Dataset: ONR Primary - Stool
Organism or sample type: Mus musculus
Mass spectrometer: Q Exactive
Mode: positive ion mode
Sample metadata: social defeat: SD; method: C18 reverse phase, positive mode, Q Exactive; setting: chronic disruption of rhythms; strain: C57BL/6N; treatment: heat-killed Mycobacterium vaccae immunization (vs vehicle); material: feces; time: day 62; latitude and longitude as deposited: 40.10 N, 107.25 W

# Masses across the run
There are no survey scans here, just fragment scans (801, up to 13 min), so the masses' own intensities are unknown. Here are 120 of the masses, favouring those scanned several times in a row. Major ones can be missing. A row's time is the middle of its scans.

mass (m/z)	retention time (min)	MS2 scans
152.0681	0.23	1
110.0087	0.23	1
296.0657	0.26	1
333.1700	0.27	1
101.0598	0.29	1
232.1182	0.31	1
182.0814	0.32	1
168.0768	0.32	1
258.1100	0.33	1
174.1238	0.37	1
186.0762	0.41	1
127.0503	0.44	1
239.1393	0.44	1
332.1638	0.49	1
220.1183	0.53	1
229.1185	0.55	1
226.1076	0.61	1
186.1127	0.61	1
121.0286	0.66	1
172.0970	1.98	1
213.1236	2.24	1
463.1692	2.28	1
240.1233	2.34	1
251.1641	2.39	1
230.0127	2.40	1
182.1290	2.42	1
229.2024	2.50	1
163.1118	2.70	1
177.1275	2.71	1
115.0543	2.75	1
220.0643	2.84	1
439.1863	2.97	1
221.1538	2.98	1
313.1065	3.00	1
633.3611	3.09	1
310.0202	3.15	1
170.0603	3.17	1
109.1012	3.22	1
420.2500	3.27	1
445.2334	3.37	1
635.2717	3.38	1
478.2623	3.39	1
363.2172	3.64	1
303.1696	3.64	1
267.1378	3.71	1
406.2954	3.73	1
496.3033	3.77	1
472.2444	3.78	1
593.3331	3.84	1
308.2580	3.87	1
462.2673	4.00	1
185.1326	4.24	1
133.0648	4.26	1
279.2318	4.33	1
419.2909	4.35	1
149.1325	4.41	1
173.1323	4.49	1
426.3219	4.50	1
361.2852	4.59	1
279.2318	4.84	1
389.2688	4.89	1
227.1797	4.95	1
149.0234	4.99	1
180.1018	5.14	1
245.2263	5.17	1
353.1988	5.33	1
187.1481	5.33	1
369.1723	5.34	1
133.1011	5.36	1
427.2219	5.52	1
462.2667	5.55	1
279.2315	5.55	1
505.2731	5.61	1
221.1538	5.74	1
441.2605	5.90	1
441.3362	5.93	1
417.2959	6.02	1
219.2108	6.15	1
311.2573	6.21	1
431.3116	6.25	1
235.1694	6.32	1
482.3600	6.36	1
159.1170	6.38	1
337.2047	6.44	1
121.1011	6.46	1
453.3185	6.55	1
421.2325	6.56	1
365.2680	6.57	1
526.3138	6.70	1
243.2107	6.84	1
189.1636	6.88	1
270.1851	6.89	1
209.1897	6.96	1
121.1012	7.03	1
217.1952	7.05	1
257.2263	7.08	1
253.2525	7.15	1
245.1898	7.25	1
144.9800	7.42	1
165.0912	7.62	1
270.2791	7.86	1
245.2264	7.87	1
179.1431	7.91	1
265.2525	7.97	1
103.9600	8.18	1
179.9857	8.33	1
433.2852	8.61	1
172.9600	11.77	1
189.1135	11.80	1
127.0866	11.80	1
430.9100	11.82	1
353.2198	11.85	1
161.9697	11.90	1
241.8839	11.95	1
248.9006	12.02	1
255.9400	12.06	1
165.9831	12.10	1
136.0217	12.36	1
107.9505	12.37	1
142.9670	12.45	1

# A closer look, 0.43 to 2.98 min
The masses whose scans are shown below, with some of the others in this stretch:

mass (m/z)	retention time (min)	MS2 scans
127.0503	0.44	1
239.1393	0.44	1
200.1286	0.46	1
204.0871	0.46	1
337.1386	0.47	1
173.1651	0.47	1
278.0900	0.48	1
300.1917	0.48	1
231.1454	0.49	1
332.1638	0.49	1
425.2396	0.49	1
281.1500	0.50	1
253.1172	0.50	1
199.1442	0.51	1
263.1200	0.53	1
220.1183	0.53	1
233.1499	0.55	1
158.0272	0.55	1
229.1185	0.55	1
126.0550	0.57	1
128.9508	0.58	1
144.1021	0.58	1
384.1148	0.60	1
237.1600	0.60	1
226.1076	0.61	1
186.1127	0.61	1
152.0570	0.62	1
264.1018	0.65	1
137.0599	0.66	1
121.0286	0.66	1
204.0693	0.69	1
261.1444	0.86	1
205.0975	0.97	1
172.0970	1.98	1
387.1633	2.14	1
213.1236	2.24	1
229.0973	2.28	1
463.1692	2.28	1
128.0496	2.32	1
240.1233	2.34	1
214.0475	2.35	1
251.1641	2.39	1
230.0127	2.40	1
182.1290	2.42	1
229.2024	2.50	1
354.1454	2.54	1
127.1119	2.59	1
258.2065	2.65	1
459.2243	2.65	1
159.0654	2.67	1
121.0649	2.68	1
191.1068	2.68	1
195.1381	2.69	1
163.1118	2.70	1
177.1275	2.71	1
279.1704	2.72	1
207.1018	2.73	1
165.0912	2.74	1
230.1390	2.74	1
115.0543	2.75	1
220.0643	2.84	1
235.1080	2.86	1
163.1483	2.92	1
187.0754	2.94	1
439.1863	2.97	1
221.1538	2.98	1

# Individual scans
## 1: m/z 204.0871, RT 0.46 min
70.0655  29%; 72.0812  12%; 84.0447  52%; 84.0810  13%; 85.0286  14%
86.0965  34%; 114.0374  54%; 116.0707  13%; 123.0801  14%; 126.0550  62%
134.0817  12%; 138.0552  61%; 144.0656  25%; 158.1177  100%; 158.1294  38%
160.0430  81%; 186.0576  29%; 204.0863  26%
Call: Ion formula C8H14NO5+; adduct and structure open.
Chance of each structure: N-acetylglucosamine, CC(=O)NC1C(O)OC(CO)C(O)C1O as [M+H-H2O]+, p=4% | CC1=NC2C(O1)OC(CO)C(O)C2O as [M+H]+, p=3% | CC(=O)NC1C(O)C(O)OC(CO)C1O as [M+H-H2O]+, p=3% | something else, p=90%
Fragment ions: 204.0863 C8H14NO5+ precursor | 144.0656 C6H10NO3+ (C2H4O2 lost) | 138.0552 C7H8NO2+ | 134.0817 C5H12NO3+ (C3H2O2 lost) | 126.0550 C6H8NO2+ (C2H6O3 lost) | 116.0707 C5H10NO2+ (C3H4O3 lost) | 86.0965 C5H12N+ (C3H2O5 lost) | 85.0286 C4H5O2+ (C4H9NO3 lost) | 84.0810 C5H10N+ (C3H4O5 lost) | 84.0447 C4H6NO+ (C4H8O4 lost) | 72.0812 C4H10N+ (C4H4O5 lost) | 70.0655 C4H8N+ (C4H6O5 lost)

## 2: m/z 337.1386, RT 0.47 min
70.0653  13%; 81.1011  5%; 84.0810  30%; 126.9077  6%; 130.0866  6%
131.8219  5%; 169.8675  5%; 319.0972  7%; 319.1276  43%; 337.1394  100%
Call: Losses from the precursor: H2O to 319.1276. Small ions: 130.0866 C6H12NO2+, 84.0810 C5H10N+, 70.0653 C4H8N+. No formula scored well. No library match.

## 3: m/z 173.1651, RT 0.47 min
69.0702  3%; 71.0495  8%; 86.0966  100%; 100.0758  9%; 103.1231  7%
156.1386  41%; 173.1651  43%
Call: Likely formula C9H20N2O ([M+H]+, ion C9H21N2O+).
Chance of each structure for C9H20N2O [M+H]+: N-(5-aminopentyl)butanamide, CCCC(=O)NCCCCCN (in silico), p=11% | N-(5-aminopentyl)-2-methylpropanamide, CC(C)C(=O)NCCCCCN, p=5% | something else, p=84%
Fragment ions: 173.1651 C9H21N2O+ precursor | 156.1386 C9H18NO+ (NH3 lost) | 103.1231 C5H15N2+ (C4H6O lost) | 100.0758 C5H10NO+ (C4H11N lost) | 86.0966 C5H12N+ (C4H9NO lost) | 71.0495 C4H7O+ (C5H14N2 lost)

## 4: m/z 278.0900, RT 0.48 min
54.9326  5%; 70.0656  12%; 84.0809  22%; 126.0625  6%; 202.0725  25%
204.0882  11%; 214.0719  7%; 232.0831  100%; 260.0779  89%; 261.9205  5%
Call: Small ions: 84.0809 C5H10N+, 70.0656 C4H8N+. No formula scored well. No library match.

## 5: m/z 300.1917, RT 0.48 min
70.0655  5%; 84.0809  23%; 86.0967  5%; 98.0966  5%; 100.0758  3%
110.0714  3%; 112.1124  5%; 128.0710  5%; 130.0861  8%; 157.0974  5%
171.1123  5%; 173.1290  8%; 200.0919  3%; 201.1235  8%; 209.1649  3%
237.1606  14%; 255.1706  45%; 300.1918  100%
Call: Best ion formula, uncertain: C14H26N3O4+. This scan alone may not settle the call.
Fragment ions: 300.1918 C14H26N3O4+ precursor | 255.1706 C13H23N2O3+ (CH3NO lost) | 237.1606 C13H21N2O2+ (CH5NO2 lost) | 209.1649 C12H21N2O+ (C2H5NO3 lost) | 201.1235 C9H17N2O3+ (C5H9NO lost) | 200.0919 C9H14NO4+ (C5H12N2 lost) | 173.1290 C8H17N2O2+ (C6H9NO2 lost) | 171.1123 C8H15N2O2+ (C6H11NO2 lost) | 157.0974 C7H13N2O2+ (C7H13NO2 lost) | 130.0861 C6H12NO2+ (C8H14N2O2 lost) | 128.0710 C6H10NO2+ (C8H16N2O2 lost) | 112.1124 C7H14N+ (C7H12N2O4 lost) | 110.0714 C5H8N3+ (C9H18O4 lost) | 100.0758 C5H10NO+ | 98.0966 C6H12N+ | 86.0967 C5H12N+ | 84.0809 C5H10N+ | 70.0655 C4H8N+

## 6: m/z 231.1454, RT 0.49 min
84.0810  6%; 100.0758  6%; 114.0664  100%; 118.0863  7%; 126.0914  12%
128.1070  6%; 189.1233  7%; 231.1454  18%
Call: Likely formula C9H18N4O3 ([M+H]+, ion C9H19N4O3+). Likely class: Carboxylic acids and derivatives.
Fragment ions: 231.1454 C9H19N4O3+ precursor | 189.1233 C8H17N2O3+ (CH2N2 lost) | 128.1070 C7H14NO+ (C2H5N3O2 lost) | 126.0914 C7H12NO+ (C2H7N3O2 lost) | 118.0863 C5H12NO2+ (C4H7N3O lost) | 114.0664 C4H8N3O+ (C5H11NO2 lost) | 100.0758 C5H10NO+ (C4H9N3O2 lost) | 84.0810 C5H10N+ (C4H9N3O3 lost)

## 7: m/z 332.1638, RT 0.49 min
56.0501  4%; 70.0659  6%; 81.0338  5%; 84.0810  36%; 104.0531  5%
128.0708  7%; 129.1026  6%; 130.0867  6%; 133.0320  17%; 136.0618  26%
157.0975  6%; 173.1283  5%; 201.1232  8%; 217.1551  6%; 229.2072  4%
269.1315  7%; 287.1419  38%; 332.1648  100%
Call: Best ion formula, uncertain: C14H26N3O4S+.
Fragment ions: 332.1648 C14H26N3O4S+ precursor | 287.1419 C13H23N2O3S+ (CH3NO lost) | 269.1315 C13H21N2O2S+ (CH5NO2 lost) | 217.1551 C10H21N2O3+ (C4H5NOS lost) | 201.1232 C9H17N2O3+ (C5H9NOS lost) | 173.1283 C8H17N2O2+ (C6H9NO2S lost) | 157.0975 C7H13N2O2+ (C7H13NO2S lost) | 133.0320 C5H9O2S+ (C9H17N3O2 lost) | 130.0867 C6H12NO2+ | 129.1026 C6H13N2O+ | 128.0708 C6H10NO2+ | 104.0531 C4H10NS+ | 84.0810 C5H10N+ | 81.0338 C5H5O+ | 70.0659 C4H8N+ | 56.0501 C3H6N+

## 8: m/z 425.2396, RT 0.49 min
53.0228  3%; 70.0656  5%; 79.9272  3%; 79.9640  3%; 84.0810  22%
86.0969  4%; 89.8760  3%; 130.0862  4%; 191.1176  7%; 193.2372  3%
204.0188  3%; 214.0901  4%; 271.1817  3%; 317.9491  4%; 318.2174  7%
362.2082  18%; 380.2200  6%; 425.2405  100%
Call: Best ion formula, uncertain: C20H33N4O6+. Likely class: Carboxylic acids and derivatives.
Fragment ions: 425.2405 C20H33N4O6+ precursor | 380.2200 C19H30N3O5+ (CH3NO lost) | 362.2082 C19H28N3O4+ (CH5NO2 lost) | 318.2174 C18H28N3O2+ (C2H5NO4 lost) | 271.1817 C17H23N2O+ (C3H10N2O5 lost) | 191.1176 C11H15N2O+ | 130.0862 C6H12NO2+ | 86.0969 C5H12N+ | 84.0810 C5H10N+ | 70.0656 C4H8N+

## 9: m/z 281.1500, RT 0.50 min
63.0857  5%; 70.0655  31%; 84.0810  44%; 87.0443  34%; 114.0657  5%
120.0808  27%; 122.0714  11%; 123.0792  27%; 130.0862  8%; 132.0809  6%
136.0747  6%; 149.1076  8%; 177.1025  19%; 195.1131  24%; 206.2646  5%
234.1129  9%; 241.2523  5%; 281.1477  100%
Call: Losses from the precursor: C5H8O4 to 149.1076. Small ions: 149.1076 C9H13N2+, 132.0809 C9H10N+, 130.0862 C6H12NO2+, 122.0714 C6H8N3+, 120.0808 C8H10N+, 114.0657 C4H8N3O+, 87.0443 C4H7O2+, 84.0810 C5H10N+, 70.0655 C4H8N+. Ranked ion formulas (unconfirmed): C14H21N2O4+ 0.33. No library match.

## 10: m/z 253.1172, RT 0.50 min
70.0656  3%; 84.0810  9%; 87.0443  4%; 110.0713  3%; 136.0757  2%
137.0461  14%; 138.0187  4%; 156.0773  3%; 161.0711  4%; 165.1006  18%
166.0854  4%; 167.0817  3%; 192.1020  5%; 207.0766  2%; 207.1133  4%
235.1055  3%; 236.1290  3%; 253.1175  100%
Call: Best ion formula, uncertain: C12H17N2O4+.
Fragment ions: 253.1175 C12H17N2O4+ precursor | 207.1133 C11H15N2O2+ (CH2O2 lost) | 207.0766 C10H11N2O3+ (C2H6O lost) | 192.1020 C11H14NO2+ (CH3NO2 lost) | 167.0817 C8H11N2O2+ (C4H6O2 lost) | 166.0854 C9H12NO2+ (C3H5NO2 lost) | 161.0711 C9H9N2O+ (C3H8O3 lost) | 138.0187 C6H4NO3+ (C6H13NO lost) | 136.0757 C8H10NO+ (C4H7NO3 lost) | 87.0443 C4H7O2+ (C8H10N2O2 lost) | 84.0810 C5H10N+ (C7H7NO4 lost) | 70.0656 C4H8N+ (C8H9NO4 lost)

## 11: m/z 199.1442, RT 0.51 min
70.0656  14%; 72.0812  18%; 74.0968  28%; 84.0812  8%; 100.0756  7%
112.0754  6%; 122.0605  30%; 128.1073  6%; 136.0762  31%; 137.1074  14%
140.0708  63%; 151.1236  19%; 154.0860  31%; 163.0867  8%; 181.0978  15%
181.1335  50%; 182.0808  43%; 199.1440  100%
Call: Ion formula C10H19N2O2+; adduct and structure open.
Fragment ions: 199.1440 C10H19N2O2+ precursor | 181.1335 C10H17N2O+ (H2O lost) | 154.0860 C8H12NO2+ (C2H7N lost) | 151.1236 C9H15N2+ (CH4O2 lost) | 140.0708 C7H10NO2+ (C3H9N lost) | 137.1074 C8H13N2+ (C2H6O2 lost) | 136.0762 C8H10NO+ | 128.1073 C7H14NO+ (C3H5NO lost) | 122.0605 C7H8NO+ | 112.0754 C6H10NO+ (C4H9NO lost) | 100.0756 C5H10NO+ (C5H9NO lost) | 84.0812 C5H10N+ (C5H9NO2 lost) | 74.0968 C4H12N+ (C6H7NO2 lost) | 72.0812 C4H10N+ (C6H9NO2 lost) | 70.0656 C4H8N+ (C6H11NO2 lost)

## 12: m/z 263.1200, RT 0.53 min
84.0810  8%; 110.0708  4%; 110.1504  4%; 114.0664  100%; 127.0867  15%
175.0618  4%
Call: Small ions: 127.0867 C6H11N2O+, 84.0810 C5H10N+. No formula scored well. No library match.

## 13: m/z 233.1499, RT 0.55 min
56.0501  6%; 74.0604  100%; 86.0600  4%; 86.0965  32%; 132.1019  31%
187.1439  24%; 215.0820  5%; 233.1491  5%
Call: Likely formula C10H20N2O4 ([M+H]+, ion C10H21N2O4+).
Fragment ions: 233.1491 C10H21N2O4+ precursor | 187.1439 C9H19N2O2+ (CH2O2 lost) | 132.1019 C6H14NO2+ (C4H7NO2 lost) | 86.0965 C5H12N+ (C5H9NO4 lost) | 74.0604 C3H8NO+ (C7H13NO3 lost) | 56.0501 C3H6N+ (C7H15NO4 lost)

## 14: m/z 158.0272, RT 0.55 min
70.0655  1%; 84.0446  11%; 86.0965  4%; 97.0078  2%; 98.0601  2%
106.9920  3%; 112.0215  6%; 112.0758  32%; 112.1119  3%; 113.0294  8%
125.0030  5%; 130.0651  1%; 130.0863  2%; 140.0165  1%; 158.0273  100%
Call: Best ion formula, uncertain: C6H8NO2S+.

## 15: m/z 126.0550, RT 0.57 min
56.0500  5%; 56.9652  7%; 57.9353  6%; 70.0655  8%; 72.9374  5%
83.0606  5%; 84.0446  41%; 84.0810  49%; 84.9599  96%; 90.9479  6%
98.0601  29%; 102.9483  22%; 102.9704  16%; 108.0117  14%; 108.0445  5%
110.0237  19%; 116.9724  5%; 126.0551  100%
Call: Ion formula C6H8NO2+; adduct and structure open. This scan alone may not settle the call.

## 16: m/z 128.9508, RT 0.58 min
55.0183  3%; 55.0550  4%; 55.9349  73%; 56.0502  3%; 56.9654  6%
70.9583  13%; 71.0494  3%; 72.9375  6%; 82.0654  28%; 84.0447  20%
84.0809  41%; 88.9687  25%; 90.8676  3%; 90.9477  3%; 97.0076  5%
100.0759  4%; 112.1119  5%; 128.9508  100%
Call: Reads as inorganic or metal-containing ion.

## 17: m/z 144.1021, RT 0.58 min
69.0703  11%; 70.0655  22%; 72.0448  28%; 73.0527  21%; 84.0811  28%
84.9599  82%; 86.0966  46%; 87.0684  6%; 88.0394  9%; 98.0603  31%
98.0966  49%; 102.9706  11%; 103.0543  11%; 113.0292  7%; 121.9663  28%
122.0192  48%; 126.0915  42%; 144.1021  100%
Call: Ion formula C7H14NO2+; adduct and structure open.
Fragment ions: 144.1021 C7H14NO2+ precursor | 126.0915 C7H12NO+ (H2O lost) | 98.0966 C6H12N+ (CH2O2 lost) | 98.0603 C5H8NO+ (C2H6O lost) | 88.0394 C3H6NO2+ (C4H8 lost) | 86.0966 C5H12N+ (C2H2O2 lost) | 84.0811 C5H10N+ (C2H4O2 lost) | 72.0448 C3H6NO+ (C4H8O lost) | 70.0655 C4H8N+ (C3H6O2 lost) | 69.0703 C5H9+ (C2H5NO2 lost)

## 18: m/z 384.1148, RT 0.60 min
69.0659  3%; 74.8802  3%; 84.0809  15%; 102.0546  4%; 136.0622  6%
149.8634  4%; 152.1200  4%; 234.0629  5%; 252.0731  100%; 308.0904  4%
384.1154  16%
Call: [M+H]+ of C14H17N5O8, probably S-N6-succinyladenosine, O=C(O)CC(Nc1ncnc2c1ncn2C1OC(CO)C(O)C1O)C(=O)O.
Chance of each structure for C14H17N5O8 [M+H]+: S-N6-succinyladenosine, O=C(O)CC(Nc1ncnc2c1ncn2C1OC(CO)C(O)C1O)C(=O)O, p=78% | something else, p=22%
Fragment ions: 384.1154 C14H18N5O8+ precursor | 252.0731 C9H10N5O4+ (piece *n1cnc2c(NC(CC(=O)O)C(=O)O)ncnc21) | 234.0629 C9H8N5O3+ (C5H10O5 lost) | 136.0622 C5H6N5+ protonated adenine | 102.0546 C4H8NO2+ | 84.0809 C5H10N+

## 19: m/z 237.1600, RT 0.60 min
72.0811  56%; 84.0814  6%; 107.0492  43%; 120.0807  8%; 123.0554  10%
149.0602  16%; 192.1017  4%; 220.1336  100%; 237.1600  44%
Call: Tentatively N-(4-aminobutyl)-3-(4-hydroxyphenyl)propanimidic acid, NCCCCNC(=O)CCc1ccc(O)cc1 (C13H20N2O2, [M+H]+).
Chance of each structure for C13H20N2O2 [M+H]+: N-(4-aminobutyl)-3-(4-hydroxyphenyl)propanimidic acid, NCCCCNC(=O)CCc1ccc(O)cc1, p=63% | N-(4-aminobutyl)-3-(2-hydroxyphenyl)propanamide, NCCCCNC(=O)CCc1ccccc1O, p=4% | something else, p=33%
Fragment ions: 237.1600 C13H21N2O2+ precursor | 220.1336 C13H18NO2+ (NH3 lost) | 149.0602 C9H9O2+ (C4H12N2 lost) | 123.0554 C6H7N2O+ (C7H14O lost) | 120.0807 C8H10N+ (C5H11NO2 lost) | 107.0492 C7H7O+ (C6H14N2O lost) | 84.0814 C5H10N+ (C8H11NO2 lost) | 72.0811 C4H10N+ (C9H11NO2 lost)

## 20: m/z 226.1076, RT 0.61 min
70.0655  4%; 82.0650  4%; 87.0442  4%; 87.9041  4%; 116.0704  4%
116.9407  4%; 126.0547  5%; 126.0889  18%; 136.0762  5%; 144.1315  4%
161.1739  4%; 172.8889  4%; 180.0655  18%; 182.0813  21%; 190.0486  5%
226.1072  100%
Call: Best ion formula, uncertain: C11H16NO4+.
Fragment ions: 226.1072 C11H16NO4+ precursor | 182.0813 C9H12NO3+ (C2H4O lost) | 180.0655 C9H10NO3+ (C2H6O lost) | 136.0762 C8H10NO+ (C3H6O3 lost) | 126.0547 C6H8NO2+ (C5H8O2 lost) | 116.0704 C5H10NO2+ (C6H6O2 lost) | 87.0442 C4H7O2+ (C7H9NO2 lost) | 82.0650 C5H8N+ (C6H8O4 lost) | 70.0655 C4H8N+ (C7H8O4 lost)

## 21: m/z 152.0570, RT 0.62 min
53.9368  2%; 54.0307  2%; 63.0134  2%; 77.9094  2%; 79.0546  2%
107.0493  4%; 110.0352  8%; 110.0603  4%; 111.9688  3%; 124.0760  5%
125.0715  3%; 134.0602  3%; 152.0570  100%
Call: Best ion formula, uncertain: C5H6N5O+.

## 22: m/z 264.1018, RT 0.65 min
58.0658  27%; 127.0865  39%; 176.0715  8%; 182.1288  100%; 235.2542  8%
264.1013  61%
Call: Small ions: 127.0865 C6H11N2O+, 58.0658 C3H8N+. No formula scored well. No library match.

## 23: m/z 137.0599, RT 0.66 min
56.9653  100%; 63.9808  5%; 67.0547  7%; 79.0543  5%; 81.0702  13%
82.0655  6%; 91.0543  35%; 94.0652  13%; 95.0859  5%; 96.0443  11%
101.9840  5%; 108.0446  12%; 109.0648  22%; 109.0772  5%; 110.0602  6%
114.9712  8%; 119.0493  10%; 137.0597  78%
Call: Ion formula C8H9O2+; adduct and structure open. This scan alone may not settle the call.

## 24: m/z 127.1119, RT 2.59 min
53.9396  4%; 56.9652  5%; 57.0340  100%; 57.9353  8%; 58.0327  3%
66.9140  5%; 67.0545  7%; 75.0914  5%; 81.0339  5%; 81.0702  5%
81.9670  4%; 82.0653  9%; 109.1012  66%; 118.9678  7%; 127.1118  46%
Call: Ion formula C8H15O+; adduct and structure open. This scan alone may not settle the call.
Chance of each structure for C8H14O [M+H]+: octenal, CCCCCC=CC=O, p=43% | Oct-1-en-3-one, C=CC(=O)CCCCC, p=5% | 5-methylhept-2-enal, CCC(C)CC=CC=O, p=4% | 4-ethylhex-2-enal, CCC(C=CC=O)CC, p=3% | something else, p=45%
Fragment ions: 127.1118 C8H15O+ precursor | 109.1012 C8H13+ (H2O lost) | 81.0702 C6H9+ (C2H6O lost) | 67.0545 C5H7+ (C3H8O lost) | 57.0340 C3H5O+ (C5H10 lost)

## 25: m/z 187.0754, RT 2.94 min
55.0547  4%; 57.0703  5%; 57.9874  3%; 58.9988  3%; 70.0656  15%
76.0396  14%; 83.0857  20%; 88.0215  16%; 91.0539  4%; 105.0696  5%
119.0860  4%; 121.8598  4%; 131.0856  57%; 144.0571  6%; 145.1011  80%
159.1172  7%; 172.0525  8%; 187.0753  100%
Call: Small ions: 131.0856 C10H11+, 119.0860 C9H11+, 105.0696 C8H9+, 91.0539 C7H7+, 70.0656 C4H8N+, 57.0703 C4H9+, 55.0547 C4H7+. No formula scored well. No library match.

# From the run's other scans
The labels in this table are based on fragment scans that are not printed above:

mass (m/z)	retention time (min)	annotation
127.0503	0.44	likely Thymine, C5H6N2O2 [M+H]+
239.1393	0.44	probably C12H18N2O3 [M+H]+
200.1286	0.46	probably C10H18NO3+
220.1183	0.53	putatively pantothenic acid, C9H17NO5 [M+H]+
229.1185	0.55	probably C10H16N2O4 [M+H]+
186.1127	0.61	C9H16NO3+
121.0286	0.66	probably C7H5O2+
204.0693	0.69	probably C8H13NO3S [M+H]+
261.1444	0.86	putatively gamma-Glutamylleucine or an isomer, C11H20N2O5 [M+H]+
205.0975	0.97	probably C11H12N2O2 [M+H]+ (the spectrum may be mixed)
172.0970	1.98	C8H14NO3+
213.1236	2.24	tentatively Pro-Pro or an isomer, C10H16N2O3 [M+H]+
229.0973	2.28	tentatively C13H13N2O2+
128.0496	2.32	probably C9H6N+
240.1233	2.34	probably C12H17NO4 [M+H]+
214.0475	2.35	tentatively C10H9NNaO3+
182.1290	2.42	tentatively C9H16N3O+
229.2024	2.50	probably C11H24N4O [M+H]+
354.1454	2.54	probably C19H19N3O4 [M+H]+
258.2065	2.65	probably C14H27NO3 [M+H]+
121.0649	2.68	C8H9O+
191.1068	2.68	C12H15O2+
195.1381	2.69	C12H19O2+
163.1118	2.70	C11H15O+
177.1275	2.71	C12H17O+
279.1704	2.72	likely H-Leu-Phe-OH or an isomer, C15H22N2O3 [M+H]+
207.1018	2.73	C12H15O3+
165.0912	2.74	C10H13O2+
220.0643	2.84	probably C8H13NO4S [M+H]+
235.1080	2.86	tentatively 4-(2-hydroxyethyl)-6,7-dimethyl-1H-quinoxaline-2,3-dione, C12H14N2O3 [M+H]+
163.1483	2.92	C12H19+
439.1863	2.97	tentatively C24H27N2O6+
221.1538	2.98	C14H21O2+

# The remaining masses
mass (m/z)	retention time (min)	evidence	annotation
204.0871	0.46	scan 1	C8H14NO5+
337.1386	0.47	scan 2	unassigned
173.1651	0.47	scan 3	probably C9H20N2O [M+H]+
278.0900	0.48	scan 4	unassigned
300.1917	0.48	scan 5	tentatively C14H26N3O4+
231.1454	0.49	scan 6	probably C9H18N4O3 [M+H]+
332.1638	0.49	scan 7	tentatively C14H26N3O4S+
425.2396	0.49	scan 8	tentatively C20H33N4O6+
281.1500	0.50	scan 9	unassigned
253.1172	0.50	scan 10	tentatively C12H17N2O4+
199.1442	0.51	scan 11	C10H19N2O2+
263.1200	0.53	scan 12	unassigned
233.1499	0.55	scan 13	probably C10H20N2O4 [M+H]+
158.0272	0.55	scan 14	tentatively C6H8NO2S+
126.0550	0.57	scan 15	probably C6H8NO2+
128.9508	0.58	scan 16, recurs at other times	probably an inorganic or metal-containing ion (perhaps background, or a peak's tail)
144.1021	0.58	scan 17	C7H14NO2+
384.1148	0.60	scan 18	likely S-N6-succinyladenosine, C14H17N5O8 [M+H]+
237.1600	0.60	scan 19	tentatively N-(4-aminobutyl)-3-(4-hydroxyphenyl)propanimidic acid, C13H20N2O2 [M+H]+
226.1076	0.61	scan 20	tentatively C11H16NO4+
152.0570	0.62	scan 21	tentatively C5H6N5O+
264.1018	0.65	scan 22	unassigned
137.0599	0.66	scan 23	probably C8H9O2+
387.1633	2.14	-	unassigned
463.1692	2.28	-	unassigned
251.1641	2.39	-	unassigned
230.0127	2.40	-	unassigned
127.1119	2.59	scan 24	probably C8H15O+
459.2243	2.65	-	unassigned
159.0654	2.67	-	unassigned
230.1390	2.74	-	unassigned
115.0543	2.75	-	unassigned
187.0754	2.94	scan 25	unassigned